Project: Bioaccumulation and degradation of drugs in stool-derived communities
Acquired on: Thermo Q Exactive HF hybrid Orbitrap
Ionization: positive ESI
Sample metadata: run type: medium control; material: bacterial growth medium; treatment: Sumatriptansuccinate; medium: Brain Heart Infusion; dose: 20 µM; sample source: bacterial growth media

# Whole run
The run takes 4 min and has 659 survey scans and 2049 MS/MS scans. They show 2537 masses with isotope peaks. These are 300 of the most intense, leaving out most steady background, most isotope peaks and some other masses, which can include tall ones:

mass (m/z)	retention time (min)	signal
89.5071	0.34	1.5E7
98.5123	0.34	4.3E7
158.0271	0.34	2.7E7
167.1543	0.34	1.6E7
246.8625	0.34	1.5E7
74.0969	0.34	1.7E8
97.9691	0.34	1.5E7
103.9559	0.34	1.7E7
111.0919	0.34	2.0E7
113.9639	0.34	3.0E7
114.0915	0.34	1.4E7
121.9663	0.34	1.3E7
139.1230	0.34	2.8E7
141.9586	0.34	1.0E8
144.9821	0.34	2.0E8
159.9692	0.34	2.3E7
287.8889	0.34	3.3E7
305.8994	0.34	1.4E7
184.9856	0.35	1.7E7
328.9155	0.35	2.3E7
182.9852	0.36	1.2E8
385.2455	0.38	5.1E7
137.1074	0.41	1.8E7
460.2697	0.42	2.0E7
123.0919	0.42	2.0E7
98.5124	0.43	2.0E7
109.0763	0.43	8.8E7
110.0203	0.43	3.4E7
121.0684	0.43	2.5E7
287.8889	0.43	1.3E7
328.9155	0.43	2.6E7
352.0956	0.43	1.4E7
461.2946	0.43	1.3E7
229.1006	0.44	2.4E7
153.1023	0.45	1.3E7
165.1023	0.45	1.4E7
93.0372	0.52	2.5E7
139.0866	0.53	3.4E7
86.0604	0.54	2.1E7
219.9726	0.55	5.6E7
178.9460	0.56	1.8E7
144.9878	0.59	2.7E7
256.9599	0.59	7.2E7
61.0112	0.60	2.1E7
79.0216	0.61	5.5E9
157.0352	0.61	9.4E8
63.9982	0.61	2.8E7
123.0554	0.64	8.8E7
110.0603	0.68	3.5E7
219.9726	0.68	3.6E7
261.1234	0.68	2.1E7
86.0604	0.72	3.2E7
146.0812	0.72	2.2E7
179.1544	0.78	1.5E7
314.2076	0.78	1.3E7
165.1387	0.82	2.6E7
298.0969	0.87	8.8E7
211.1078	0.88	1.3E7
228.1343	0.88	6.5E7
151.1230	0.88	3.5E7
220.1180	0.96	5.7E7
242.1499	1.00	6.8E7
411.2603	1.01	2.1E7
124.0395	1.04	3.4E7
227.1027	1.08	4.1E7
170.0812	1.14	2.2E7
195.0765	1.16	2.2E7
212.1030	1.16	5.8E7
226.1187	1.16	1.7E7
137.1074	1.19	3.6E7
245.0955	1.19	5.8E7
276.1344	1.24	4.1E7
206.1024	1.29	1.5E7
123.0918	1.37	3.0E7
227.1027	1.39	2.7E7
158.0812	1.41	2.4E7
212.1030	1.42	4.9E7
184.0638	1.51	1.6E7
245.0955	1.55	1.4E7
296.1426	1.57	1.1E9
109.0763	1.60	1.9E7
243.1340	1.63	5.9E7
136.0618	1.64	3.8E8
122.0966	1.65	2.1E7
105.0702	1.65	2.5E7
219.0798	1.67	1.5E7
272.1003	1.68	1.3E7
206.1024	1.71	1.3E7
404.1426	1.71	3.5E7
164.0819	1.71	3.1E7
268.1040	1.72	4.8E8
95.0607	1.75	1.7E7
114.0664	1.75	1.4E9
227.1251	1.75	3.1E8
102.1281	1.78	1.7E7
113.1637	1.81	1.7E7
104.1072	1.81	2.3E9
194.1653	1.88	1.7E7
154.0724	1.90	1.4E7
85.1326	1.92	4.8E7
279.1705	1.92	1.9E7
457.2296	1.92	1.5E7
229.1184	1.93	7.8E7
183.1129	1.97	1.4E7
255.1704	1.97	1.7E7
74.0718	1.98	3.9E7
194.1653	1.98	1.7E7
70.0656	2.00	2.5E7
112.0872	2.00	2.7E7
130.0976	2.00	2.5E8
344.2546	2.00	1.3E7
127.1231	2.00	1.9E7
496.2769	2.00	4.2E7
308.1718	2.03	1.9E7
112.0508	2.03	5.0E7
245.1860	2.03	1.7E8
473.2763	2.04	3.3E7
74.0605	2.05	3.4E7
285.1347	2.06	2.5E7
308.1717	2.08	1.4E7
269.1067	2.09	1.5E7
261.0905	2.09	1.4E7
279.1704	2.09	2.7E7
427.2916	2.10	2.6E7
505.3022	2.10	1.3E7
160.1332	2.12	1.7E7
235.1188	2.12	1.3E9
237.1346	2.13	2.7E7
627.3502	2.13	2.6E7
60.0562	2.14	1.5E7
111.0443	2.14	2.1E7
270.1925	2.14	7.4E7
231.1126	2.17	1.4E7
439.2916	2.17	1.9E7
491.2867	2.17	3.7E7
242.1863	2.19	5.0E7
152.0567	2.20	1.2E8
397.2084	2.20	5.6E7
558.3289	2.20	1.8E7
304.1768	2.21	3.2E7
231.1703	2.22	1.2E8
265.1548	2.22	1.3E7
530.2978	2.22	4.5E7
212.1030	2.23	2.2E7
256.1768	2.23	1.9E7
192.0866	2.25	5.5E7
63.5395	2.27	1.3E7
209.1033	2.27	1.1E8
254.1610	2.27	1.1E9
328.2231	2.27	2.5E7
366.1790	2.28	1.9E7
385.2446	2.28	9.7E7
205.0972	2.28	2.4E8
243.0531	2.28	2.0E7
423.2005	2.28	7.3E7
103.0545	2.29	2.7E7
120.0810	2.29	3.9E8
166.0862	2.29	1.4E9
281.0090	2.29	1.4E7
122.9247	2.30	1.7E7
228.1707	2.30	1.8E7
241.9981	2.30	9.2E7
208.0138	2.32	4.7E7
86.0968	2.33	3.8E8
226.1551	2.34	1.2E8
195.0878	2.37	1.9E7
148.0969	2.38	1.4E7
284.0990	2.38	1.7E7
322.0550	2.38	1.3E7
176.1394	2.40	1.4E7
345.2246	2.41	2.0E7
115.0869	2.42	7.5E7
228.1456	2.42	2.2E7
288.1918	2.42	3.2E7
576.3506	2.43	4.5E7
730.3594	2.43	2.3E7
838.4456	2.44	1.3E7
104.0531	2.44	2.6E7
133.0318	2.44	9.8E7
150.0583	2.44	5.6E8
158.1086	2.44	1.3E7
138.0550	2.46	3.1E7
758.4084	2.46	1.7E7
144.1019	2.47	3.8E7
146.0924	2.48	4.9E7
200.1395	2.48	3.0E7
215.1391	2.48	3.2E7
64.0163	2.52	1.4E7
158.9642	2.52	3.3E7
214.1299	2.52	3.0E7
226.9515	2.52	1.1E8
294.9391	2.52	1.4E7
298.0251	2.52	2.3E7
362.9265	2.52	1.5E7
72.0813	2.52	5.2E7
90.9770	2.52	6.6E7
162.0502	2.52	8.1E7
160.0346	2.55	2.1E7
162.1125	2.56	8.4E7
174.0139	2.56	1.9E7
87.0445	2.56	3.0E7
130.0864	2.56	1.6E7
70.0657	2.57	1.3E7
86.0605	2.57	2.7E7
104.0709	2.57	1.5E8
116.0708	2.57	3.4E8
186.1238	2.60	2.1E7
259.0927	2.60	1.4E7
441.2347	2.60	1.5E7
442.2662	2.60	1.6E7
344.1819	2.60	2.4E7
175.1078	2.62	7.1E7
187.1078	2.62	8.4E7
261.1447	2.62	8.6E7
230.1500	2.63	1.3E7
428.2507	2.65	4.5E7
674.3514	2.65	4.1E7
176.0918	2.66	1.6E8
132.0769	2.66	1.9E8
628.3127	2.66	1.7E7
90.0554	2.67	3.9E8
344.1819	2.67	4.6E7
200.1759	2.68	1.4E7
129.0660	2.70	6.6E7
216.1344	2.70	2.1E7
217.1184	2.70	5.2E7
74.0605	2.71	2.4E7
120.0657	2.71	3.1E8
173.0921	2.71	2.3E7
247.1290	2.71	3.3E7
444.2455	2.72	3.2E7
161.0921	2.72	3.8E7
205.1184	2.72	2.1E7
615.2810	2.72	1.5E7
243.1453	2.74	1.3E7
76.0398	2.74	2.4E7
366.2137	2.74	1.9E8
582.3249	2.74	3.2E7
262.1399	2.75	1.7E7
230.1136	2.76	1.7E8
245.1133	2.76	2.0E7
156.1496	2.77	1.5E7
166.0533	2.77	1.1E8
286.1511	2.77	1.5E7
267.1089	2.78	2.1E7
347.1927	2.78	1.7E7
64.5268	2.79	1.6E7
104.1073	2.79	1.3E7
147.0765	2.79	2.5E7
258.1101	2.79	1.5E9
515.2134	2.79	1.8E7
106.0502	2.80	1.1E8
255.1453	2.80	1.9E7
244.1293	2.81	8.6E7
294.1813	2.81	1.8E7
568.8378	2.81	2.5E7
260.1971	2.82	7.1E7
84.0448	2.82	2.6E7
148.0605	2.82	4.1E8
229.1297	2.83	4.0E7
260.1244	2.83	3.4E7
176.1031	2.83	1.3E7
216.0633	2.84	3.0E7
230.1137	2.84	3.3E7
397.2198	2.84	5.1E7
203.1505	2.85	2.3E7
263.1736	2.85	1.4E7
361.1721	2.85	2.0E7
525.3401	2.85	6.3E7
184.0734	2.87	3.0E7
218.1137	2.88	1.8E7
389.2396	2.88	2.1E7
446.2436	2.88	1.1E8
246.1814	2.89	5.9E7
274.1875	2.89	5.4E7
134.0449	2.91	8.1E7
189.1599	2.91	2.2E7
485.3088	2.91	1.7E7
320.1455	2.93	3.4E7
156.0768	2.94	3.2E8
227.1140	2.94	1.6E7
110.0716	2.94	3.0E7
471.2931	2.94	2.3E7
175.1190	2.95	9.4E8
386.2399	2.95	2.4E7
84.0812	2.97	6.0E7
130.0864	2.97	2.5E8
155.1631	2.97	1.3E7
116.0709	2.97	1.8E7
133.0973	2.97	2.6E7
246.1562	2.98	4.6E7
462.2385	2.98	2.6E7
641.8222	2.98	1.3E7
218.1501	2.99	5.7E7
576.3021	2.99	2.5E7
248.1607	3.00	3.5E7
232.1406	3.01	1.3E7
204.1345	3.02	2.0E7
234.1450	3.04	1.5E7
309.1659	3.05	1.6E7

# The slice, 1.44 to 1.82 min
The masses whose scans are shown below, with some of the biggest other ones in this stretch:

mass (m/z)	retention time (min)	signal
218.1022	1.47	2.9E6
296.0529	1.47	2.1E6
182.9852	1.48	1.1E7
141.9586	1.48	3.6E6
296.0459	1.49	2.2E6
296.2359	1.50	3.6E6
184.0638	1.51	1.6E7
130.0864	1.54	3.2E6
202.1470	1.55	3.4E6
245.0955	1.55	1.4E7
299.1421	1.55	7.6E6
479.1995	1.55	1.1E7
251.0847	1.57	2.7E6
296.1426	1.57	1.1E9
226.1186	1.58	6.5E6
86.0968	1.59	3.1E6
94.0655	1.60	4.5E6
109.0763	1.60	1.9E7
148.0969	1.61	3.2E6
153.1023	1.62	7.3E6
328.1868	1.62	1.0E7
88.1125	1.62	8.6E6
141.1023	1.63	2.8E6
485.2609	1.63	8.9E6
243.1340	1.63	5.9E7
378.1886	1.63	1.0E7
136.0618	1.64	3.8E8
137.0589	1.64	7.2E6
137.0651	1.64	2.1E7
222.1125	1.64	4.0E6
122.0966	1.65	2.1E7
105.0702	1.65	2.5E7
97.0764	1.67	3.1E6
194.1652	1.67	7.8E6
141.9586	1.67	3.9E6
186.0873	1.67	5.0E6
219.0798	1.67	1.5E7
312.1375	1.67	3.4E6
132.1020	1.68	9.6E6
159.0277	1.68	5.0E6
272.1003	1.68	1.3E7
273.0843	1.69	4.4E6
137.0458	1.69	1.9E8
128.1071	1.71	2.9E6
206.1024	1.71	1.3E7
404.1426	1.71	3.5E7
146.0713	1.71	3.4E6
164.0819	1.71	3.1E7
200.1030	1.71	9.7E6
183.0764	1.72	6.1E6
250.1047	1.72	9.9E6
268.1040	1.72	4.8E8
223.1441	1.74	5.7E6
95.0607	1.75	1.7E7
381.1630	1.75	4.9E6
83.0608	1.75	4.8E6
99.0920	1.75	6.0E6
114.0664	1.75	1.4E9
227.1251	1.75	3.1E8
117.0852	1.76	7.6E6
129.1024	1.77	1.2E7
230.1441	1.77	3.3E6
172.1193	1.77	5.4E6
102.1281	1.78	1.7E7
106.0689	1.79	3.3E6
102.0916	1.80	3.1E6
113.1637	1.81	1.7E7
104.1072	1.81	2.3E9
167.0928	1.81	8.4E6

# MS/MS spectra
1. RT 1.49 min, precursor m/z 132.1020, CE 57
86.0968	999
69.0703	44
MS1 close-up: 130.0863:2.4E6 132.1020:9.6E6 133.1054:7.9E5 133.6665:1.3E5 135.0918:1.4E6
Ion C6H14NO2+, likely [M+H]+ of C6H13NO2; structure open. Likely class: Carboxylic acids and derivatives.
Annotated peaks: 69.0703: C5H9+ loss of CH5NO2; 86.0968: C5H12N+ loss of CH2O2
Possible structures for C6H13NO2 [M+H]+ (probability): Leucine, CC(C)CC(N)C(=O)O (0.34); Norleucine, CCCCC(N)C(=O)O (0.13); not listed (0.53)

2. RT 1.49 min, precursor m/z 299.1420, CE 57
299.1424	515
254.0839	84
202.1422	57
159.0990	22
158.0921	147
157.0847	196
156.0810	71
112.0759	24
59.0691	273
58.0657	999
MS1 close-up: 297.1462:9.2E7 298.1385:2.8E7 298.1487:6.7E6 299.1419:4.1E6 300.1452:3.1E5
Low-mass fragments fit 58.0657 C3H8N+. No formula scored well. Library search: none.

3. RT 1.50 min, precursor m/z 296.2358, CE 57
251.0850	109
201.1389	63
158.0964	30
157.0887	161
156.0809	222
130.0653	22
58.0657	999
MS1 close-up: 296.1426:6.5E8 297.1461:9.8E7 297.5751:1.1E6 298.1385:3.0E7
Low-mass fragments fit 156.0809 C11H10N+, 58.0657 C3H8N+. No formula scored well. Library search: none.

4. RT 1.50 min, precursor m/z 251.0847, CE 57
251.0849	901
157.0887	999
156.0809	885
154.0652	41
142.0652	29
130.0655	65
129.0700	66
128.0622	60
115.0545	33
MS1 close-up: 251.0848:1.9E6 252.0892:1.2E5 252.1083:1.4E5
Best ion formula, uncertain: C12H15N2O2S+.
Annotated peaks: 129.0700: C10H9+; 130.0655: C9H8N+; 154.0652: C11H8N+; 156.0809: C11H10N+ loss of CH5NO2S; 157.0887: C11H11N+•; 251.0849: precursor

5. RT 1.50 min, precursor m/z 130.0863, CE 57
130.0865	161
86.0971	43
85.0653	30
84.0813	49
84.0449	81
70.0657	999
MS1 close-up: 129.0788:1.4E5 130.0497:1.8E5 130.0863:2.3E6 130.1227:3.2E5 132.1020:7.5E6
Ion formula C6H12NO2+; adduct and structure open.
Annotated peaks: 70.0657: C4H8N+ loss of C2H4O2; 84.0449: C4H6NO+ loss of C2H6O; 84.0813: C5H10N+ loss of CH2O2; 86.0971: C5H12N+ loss of CO2; 130.0865: precursor
Possible structures for C6H11NO2 [M+H]+ (probability): O=C(O)CC1CCCN1 (0.11); not listed (0.89)

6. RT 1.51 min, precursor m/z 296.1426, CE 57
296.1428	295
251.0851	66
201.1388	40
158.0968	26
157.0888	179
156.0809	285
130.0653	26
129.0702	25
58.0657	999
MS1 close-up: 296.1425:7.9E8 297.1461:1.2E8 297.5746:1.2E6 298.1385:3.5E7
C14H21N3O2S, seen as [M+H]+. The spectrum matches sumatriptan, c12ccc(CS(=O)(=O)NC)cc1c(CCN(C)C)c[nH]2 (MSI level 2). A positional isomer or stereoisomer could give the same spectrum.
Annotated peaks: 58.0657: C3H8N+ dimethyliminium; 130.0653: C9H8N+ indolylmethyl (quinolinium); 156.0809: C11H10N+; 157.0888: C11H11N+•; 158.0968: C11H12N+; 201.1388: C13H17N2+ (piece *Cc1ccc2[nH]cc(CCN(C)C)c2c1); 251.0851: C12H15N2O2S+ loss of C2H7N; 296.1428: precursor

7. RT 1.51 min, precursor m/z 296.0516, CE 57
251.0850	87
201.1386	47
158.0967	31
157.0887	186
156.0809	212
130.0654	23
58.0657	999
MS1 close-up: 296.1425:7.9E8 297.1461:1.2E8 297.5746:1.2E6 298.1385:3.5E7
Low-mass fragments fit 156.0809 C11H10N+, 58.0657 C3H8N+. No formula scored well. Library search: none. The spectrum may be mixed.

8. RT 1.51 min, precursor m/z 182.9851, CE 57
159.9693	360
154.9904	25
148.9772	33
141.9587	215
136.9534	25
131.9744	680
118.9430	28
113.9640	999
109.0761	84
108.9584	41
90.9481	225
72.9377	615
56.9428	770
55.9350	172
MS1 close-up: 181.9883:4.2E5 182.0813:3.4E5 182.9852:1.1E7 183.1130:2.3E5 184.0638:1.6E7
Reads as inorganic or metal-containing ion.

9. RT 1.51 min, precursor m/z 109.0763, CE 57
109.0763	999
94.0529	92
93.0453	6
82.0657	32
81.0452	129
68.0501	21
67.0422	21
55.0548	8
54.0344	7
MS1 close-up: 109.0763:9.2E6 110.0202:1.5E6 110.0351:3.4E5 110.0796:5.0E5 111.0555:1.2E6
Ion formula C6H9N2+; adduct and structure open. Likely class: Diazines.
Annotated peaks: 54.0344: C3H4N+ loss of C3H5N; 55.0548: C4H7+ loss of C2H2N2; 68.0501: C4H6N+ loss of C2H3N; 81.0452: C4H5N2+ loss of C2H4; 82.0657: C5H8N+ loss of HCN; 93.0453: C5H5N2+ loss of CH4; 94.0529: C5H6N2+•; 109.0763: precursor

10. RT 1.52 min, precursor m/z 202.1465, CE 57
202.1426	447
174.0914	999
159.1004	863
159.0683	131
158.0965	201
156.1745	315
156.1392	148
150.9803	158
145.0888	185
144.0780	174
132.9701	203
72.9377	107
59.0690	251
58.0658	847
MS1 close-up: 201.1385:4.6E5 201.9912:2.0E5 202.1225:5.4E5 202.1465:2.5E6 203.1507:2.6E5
Low-mass fragments fit 158.0965 C11H12N+, 156.1392 C9H18NO+. No formula scored well. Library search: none.

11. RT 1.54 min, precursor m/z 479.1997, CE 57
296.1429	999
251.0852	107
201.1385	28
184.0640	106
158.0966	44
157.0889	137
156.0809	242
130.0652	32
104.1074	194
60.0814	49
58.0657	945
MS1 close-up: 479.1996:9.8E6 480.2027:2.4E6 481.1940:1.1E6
Low-mass fragments fit 156.0809 C11H10N+, 104.1074 C5H14NO+, 58.0657 C3H8N+. Commonly read as 104.1074 (choline), though other structures fit. No formula scored well. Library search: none.

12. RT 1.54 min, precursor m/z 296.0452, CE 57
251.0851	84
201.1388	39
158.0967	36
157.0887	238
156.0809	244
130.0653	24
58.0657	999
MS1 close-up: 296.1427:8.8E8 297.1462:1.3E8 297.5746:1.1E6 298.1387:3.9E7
Low-mass fragments fit 58.0657 C3H8N+. No formula scored well. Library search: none. The spectrum may be mixed.

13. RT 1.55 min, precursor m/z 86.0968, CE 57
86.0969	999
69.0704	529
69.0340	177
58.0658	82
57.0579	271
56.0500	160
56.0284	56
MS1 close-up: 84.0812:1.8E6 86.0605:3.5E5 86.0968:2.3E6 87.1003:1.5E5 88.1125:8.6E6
Ion C5H12N+, likely [M+H]+ of C5H11N; structure open.
Annotated peaks: 56.0500: C3H6N+ loss of C2H6; 58.0658: C3H8N+ loss of C2H4; 69.0704: C5H9+ loss of NH3; 86.0969: precursor
Possible structures for C5H11N [M+H]+ (probability): pentan-2-imine, CCCC(C)=N (0.15); Piperidine, C1CCNCC1 (0.10); not listed (0.75)

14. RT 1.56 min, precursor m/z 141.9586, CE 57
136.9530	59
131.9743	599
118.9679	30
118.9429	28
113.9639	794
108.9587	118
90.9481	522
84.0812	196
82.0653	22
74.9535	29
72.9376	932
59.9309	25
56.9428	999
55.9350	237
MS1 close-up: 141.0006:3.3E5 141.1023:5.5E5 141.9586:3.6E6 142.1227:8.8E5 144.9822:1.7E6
Reads as inorganic or metal-containing ion.

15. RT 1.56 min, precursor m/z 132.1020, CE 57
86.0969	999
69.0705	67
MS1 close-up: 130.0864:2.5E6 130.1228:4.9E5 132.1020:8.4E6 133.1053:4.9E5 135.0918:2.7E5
Ion C6H14NO2+, likely [M+H]+ of C6H13NO2; structure open. Likely class: Carboxylic acids and derivatives.
Annotated peaks: 69.0705: C5H9+ loss of CH5NO2; 86.0969: C5H12N+ loss of CH2O2
Possible structures for C6H13NO2 [M+H]+ (probability): Leucine, CC(C)CC(N)C(=O)O (0.34); Isoleucine, CCC(C)C(N)C(=O)O (0.08); Norleucine, CCCCC(N)C(=O)O (0.03); not listed (0.55)

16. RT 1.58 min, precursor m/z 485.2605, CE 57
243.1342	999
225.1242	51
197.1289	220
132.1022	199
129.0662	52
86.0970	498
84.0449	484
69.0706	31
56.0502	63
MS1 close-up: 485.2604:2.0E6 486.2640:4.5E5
Best ion formula, uncertain: C22H37N4O8+. Likely class: Carboxylic acids and derivatives.
Annotated peaks: 56.0502: C3H6N+; 84.0449: C4H6NO+; 86.0970: C5H12N+; 129.0662: C5H9N2O2+; 132.1022: C6H14NO2+; 197.1289: C10H17N2O2+; 225.1242: C11H17N2O3+; 243.1342: C11H19N2O4+

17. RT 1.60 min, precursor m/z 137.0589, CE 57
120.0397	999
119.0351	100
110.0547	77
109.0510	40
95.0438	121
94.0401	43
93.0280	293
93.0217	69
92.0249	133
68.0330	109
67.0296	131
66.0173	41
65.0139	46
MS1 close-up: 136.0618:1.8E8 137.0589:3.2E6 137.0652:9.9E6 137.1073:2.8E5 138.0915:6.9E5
Low-mass fragments fit 92.0249 C4H2N3+, 67.0296 C3H3N2+. No formula scored well. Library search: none. The spectrum may be mixed.

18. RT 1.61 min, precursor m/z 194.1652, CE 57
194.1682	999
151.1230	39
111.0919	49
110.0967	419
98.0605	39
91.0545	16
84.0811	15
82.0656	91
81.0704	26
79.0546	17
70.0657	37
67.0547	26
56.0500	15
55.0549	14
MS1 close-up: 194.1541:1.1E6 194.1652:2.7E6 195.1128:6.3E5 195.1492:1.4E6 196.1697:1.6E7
Formula candidates: C11H20N3+ 0.82. If right, neutral C11H19N3, [M+H]+. Under C11H20N3+: fragment formulas: 151.1230 C9H15N2+, 111.0919 C6H11N2+, 110.0967 C7H12N+, 82.0656 C5H8N+, 81.0704 C6H9+, 79.0546 C6H7+, 70.0657 C4H8N+, 67.0547 C5H7+. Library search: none.

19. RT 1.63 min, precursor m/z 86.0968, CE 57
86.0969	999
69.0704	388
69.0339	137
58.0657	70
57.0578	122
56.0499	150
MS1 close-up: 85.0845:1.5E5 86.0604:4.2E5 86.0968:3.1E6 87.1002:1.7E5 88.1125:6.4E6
Ion C5H12N+, likely [M+H]+ of C5H11N; structure open.
Annotated peaks: 56.0499: C3H6N+ loss of C2H6; 58.0657: C3H8N+ loss of C2H4; 69.0704: C5H9+ loss of NH3; 86.0969: precursor
Possible structures for C5H11N [M+H]+ (probability): Piperidine, C1CCNCC1 (0.39); 3-methylbutan-1-imine, CC(C)CC=N (0.10); 2-methylbutan-1-imine, CCC(C)C=N (0.04); not listed (0.47)

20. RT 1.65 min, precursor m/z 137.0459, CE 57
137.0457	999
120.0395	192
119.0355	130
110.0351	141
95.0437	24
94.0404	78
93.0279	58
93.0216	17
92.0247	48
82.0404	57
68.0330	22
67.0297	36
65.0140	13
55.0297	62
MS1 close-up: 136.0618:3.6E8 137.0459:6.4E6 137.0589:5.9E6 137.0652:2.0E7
Ion C5H5N4O+, likely [M+H]+ of C5H4N4O; structure open. The spectrum may be mixed.
Annotated peaks: 55.0297: C2H3N2+ loss of C3H2N2O; 65.0140: C3HN2+ loss of C2H4N2O; 67.0297: C3H3N2+ loss of C2H2N2O; 82.0404: C3H4N3+ loss of C2HNO; 92.0247: C4H2N3+ loss of CH3NO; 94.0404: C4H4N3+ loss of HNCO; 110.0351: C4H4N3O+ loss of HCN; 119.0355: C5H3N4+ loss of H2O; 137.0457: precursor
Possible structures for C5H4N4O [M+H]+ (probability): Hypoxanthine, Oc1ncnc2nc[nH]c12 (0.11); 8H-purin-2-ol, Oc1ncc2c(n1)=NCN=2 (0.03); not listed (0.86)

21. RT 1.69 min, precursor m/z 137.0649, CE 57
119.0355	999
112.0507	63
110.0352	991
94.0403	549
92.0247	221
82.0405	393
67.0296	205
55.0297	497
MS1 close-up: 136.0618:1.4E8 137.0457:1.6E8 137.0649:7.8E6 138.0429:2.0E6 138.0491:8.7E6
Best ion formula, uncertain: C5H6N5+. The selected precursor is its M+1 isotope peak. The spectrum may be mixed.

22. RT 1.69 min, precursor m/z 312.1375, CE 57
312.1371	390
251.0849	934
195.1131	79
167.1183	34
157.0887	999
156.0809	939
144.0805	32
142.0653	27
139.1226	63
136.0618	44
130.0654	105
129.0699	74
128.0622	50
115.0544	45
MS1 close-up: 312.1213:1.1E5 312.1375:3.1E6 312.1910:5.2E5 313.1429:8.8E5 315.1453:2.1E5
[M+H]+ of C14H21N3O3S, probably CNS(=O)(=O)Cc1ccc2[nH]cc(CC[N+](C)(C)[O-])c2c1. Likely class: Indoles and derivatives.
Annotated peaks: 115.0544: C9H7+; 129.0699: C10H9+; 130.0654: C9H8N+ indolylmethyl (quinolinium); 139.1226: C8H15N2+; 156.0809: C11H10N+; 157.0887: C11H11N+•; 195.1131: C10H15N2O2+; 251.0849: C12H15N2O2S+ (piece *CCc1c[nH]c2ccc(CS(=O)(=O)NC)cc12); 312.1371: precursor
Possible structures for C14H21N3O3S [M+H]+ (probability): CNS(=O)(=O)Cc1ccc2[nH]cc(CC[N+](C)(C)[O-])c2c1 (0.78); not listed (0.22)

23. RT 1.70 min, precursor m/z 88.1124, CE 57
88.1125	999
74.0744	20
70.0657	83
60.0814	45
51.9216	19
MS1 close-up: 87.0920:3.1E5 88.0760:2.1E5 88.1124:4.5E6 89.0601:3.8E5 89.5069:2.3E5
Ion formula C5H14N+; adduct and structure open. This scan alone may not settle the call.

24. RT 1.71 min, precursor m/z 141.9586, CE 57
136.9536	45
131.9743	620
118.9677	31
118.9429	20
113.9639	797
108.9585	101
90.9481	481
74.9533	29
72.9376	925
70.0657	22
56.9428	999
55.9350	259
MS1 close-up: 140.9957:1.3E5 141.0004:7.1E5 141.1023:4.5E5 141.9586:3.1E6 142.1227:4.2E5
Reads as inorganic or metal-containing ion.

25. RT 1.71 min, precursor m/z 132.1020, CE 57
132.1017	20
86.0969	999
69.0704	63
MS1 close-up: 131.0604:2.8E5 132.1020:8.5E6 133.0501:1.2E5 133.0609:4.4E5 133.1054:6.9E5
Ion C6H14NO2+, likely [M+H]+ of C6H13NO2; structure open. Likely class: Carboxylic acids and derivatives.
Annotated peaks: 69.0704: C5H9+ loss of CH5NO2; 86.0969: C5H12N+ loss of CH2O2; 132.1017: precursor

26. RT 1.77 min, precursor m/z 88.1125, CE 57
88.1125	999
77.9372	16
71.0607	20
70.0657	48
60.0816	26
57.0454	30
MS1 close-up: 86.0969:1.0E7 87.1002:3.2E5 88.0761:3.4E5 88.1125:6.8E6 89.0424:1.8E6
Ion formula C5H14N+; adduct and structure open. This scan alone may not settle the call.

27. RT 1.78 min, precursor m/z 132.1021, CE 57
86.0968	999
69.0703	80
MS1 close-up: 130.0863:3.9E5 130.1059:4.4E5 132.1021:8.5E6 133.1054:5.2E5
Ion C6H14NO2+, likely [M+H]+ of C6H13NO2; structure open. Likely class: Carboxylic acids and derivatives.
Annotated peaks: 69.0703: C5H9+ loss of CH5NO2; 86.0968: C5H12N+ loss of CH2O2
Possible structures for C6H13NO2 [M+H]+ (probability): Leucine, CC(C)CC(N)C(=O)O (0.34); Isoleucine, CCC(C)C(N)C(=O)O (0.09); Norleucine, CCCCC(N)C(=O)O (0.04); not listed (0.53)

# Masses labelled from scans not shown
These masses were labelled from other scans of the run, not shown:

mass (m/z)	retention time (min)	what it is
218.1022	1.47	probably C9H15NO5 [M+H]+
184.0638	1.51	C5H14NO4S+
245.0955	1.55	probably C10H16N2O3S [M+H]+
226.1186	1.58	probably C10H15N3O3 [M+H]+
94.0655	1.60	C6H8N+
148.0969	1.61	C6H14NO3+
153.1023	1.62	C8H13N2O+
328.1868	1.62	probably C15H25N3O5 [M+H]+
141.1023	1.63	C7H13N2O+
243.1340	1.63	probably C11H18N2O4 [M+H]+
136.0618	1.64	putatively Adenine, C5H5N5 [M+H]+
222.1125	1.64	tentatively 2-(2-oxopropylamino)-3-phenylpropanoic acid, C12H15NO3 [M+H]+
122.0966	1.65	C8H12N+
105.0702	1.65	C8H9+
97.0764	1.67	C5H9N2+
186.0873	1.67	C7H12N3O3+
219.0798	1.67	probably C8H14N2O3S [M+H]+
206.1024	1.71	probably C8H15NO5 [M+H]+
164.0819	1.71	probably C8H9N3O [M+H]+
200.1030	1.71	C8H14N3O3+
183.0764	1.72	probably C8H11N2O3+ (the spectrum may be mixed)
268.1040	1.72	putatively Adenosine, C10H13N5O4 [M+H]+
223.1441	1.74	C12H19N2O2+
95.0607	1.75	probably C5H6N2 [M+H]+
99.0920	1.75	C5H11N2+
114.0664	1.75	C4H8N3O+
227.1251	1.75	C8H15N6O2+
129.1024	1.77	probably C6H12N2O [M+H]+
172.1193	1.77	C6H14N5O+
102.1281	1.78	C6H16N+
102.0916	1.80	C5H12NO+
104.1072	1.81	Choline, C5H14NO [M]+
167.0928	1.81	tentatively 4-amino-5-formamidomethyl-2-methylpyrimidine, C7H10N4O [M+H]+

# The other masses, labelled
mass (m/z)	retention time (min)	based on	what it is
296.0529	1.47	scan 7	unknown
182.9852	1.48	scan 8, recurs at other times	probably an inorganic or metal-containing ion (perhaps background, or a peak's tail)
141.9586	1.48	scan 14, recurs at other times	probably an inorganic or metal-containing ion (perhaps background, or a peak's tail)
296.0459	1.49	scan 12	unknown
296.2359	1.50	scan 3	unknown
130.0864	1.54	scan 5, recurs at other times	C6H12NO2+ (perhaps background, or a peak's tail)
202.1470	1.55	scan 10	unknown
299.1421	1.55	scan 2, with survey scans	probably an isotope peak of 296.1426
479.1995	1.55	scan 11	unknown
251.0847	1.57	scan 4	tentatively C12H15N2O2S+
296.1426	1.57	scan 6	putatively sumatriptan, C14H21N3O2S [M+H]+
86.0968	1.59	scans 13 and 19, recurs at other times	probably C5H11N [M+H]+ (perhaps background, or a peak's tail)
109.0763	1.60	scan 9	C6H9N2+
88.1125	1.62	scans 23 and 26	probably C5H14N+
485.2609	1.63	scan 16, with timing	probably [2M+H]+ of the molecule that gives 243.1340 (C11H18N2O4)
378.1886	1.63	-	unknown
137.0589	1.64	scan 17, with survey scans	probably an isotope peak of 136.0618
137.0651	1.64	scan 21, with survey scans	probably an isotope peak of 136.0618
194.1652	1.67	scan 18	unknown
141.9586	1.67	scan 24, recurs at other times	probably an inorganic or metal-containing ion (perhaps background, or a peak's tail)
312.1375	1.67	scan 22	likely CNS(=O)(=O)Cc1ccc2[nH]cc(CC[N+](C)(C)[O-])c2c1, C14H21N3O3S [M+H]+
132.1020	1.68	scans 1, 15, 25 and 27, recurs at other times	probably C6H13NO2 [M+H]+ (perhaps background, or a peak's tail)
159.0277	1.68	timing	probably [M+Na]+ of the molecule that gives 137.0458 (C5H4N4O)
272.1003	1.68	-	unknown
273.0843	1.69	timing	probably [2M+H]+ of the molecule that gives 137.0458 (C5H4N4O)
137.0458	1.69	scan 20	probably C5H4N4O [M+H]+ (the spectrum may be mixed)
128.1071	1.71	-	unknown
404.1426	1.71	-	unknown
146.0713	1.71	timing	probably [M+H-H2O]+ of the molecule that gives 164.0819 (C8H9N3O)
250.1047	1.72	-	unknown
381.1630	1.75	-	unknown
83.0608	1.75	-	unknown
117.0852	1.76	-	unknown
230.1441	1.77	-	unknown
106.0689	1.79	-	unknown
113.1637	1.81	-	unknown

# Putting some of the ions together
- At 1.63 min, 2 masses probably come from one molecule, C11H18N2O4: 243.1340 [M+H]+ and 485.2609 [2M+H]+.
- At 1.69 min, 3 masses probably come from one molecule, C5H4N4O: 137.0458 [M+H]+, 159.0277 [M+Na]+ and 273.0843 [2M+H]+.
- At 1.71 min, 2 masses probably come from one molecule, C8H9N3O: 164.0819 [M+H]+ and 146.0713 [M+H-H2O]+.